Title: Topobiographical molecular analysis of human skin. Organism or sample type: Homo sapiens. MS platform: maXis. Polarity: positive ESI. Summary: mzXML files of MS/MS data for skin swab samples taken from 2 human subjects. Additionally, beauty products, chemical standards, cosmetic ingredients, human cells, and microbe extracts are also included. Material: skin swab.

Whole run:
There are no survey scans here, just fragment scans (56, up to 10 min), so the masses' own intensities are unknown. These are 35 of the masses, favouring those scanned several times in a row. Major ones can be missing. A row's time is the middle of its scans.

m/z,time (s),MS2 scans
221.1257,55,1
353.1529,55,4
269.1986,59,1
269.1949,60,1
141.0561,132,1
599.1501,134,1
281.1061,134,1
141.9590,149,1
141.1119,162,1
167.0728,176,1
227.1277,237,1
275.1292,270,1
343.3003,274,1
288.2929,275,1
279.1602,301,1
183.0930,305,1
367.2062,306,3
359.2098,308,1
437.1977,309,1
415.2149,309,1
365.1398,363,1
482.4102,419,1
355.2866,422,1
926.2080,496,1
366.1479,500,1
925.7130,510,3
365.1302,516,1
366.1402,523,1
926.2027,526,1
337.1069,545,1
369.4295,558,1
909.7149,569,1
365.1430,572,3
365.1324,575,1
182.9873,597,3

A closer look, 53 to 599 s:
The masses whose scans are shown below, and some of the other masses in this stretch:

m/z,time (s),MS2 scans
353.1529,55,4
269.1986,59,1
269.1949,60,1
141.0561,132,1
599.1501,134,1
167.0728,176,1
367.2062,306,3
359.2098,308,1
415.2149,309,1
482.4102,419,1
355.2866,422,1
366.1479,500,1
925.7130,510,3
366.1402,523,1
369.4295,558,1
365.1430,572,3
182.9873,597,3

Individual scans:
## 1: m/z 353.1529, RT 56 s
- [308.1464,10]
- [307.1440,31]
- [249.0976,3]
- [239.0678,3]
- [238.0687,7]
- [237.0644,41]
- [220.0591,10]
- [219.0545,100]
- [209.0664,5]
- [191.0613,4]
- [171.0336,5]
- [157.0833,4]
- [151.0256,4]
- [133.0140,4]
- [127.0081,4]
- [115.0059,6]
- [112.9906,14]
Reads as metal adduct ion. Estimated probability 0.74.

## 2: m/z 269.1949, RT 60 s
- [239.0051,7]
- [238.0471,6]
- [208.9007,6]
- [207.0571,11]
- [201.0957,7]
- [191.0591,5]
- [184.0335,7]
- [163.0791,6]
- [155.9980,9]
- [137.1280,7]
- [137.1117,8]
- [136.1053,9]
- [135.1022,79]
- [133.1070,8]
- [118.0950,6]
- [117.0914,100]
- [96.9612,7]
Composition C12H29O6+; not identified further. This scan alone may not settle the call. Estimated probability 0.97.
Fragment ions: 135.1022 C6H15O3+ loss of C6H14O3; 117.0914 C6H13O2+

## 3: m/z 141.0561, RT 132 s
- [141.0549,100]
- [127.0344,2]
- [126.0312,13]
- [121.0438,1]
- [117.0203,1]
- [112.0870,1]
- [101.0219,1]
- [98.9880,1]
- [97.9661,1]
[M+H]+ of C7H8O3; best candidate, uncertain: Ethyl maltol, CCc1occc(=O)c1O. Estimated probability 0.61.
Fragment ions: 141.0549 C7H9O3+ (precursor); 101.0219 C4H5O3+ loss of C3H4

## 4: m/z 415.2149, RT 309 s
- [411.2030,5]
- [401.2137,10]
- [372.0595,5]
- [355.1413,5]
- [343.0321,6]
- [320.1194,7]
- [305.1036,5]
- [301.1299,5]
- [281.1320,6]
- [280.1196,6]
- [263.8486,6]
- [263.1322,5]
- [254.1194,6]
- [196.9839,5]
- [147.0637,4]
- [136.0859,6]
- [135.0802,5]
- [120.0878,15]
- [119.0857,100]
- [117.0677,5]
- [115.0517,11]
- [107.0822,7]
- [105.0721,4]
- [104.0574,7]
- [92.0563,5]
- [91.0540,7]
Ion formula probably C24H31O6+. Estimated probability 0.57.
Fragment ions: 305.1036 C16H17O6+ loss of C8H14; 281.1320 C22H17+; 135.0802 C9H11O+; 119.0857 C9H11+; 117.0677 C9H9+; 115.0517 C9H7+; 91.0540 C7H7+

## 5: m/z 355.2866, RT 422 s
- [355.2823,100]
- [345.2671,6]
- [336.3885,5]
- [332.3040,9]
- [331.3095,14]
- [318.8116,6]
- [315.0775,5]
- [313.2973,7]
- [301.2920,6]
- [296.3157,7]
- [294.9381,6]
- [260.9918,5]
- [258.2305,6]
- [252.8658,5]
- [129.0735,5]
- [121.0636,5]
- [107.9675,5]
Ion formula probably C21H39O4+. This scan alone may not settle the call.

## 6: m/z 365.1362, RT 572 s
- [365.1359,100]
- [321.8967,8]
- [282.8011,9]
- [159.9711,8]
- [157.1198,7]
Ion formula probably C20H22NaO5+. This scan alone may not settle the call.

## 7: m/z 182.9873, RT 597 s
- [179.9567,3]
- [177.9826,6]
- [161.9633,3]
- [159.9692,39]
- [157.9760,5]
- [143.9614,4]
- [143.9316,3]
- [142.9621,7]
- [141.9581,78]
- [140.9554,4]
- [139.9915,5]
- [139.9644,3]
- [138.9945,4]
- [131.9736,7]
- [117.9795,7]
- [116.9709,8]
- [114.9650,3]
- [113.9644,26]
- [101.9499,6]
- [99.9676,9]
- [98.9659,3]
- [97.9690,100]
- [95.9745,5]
Reads as inorganic or metal-containing ion. Estimated probability 0.80.

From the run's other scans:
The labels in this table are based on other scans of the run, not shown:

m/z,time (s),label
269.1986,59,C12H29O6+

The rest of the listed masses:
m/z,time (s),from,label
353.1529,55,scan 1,probably a metal adduct ion
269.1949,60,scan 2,probably C12H29O6+
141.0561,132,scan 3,"tentatively Ethyl maltol, C7H8O3 [M+H]+"
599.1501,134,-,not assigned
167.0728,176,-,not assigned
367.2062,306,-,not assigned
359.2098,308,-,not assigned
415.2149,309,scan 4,tentatively C24H31O6+
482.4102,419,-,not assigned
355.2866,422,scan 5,tentatively C21H39O4+
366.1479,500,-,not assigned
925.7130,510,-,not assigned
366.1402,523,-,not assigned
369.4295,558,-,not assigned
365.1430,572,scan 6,tentatively C20H22NaO5+
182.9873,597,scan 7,probably an inorganic or metal-containing ion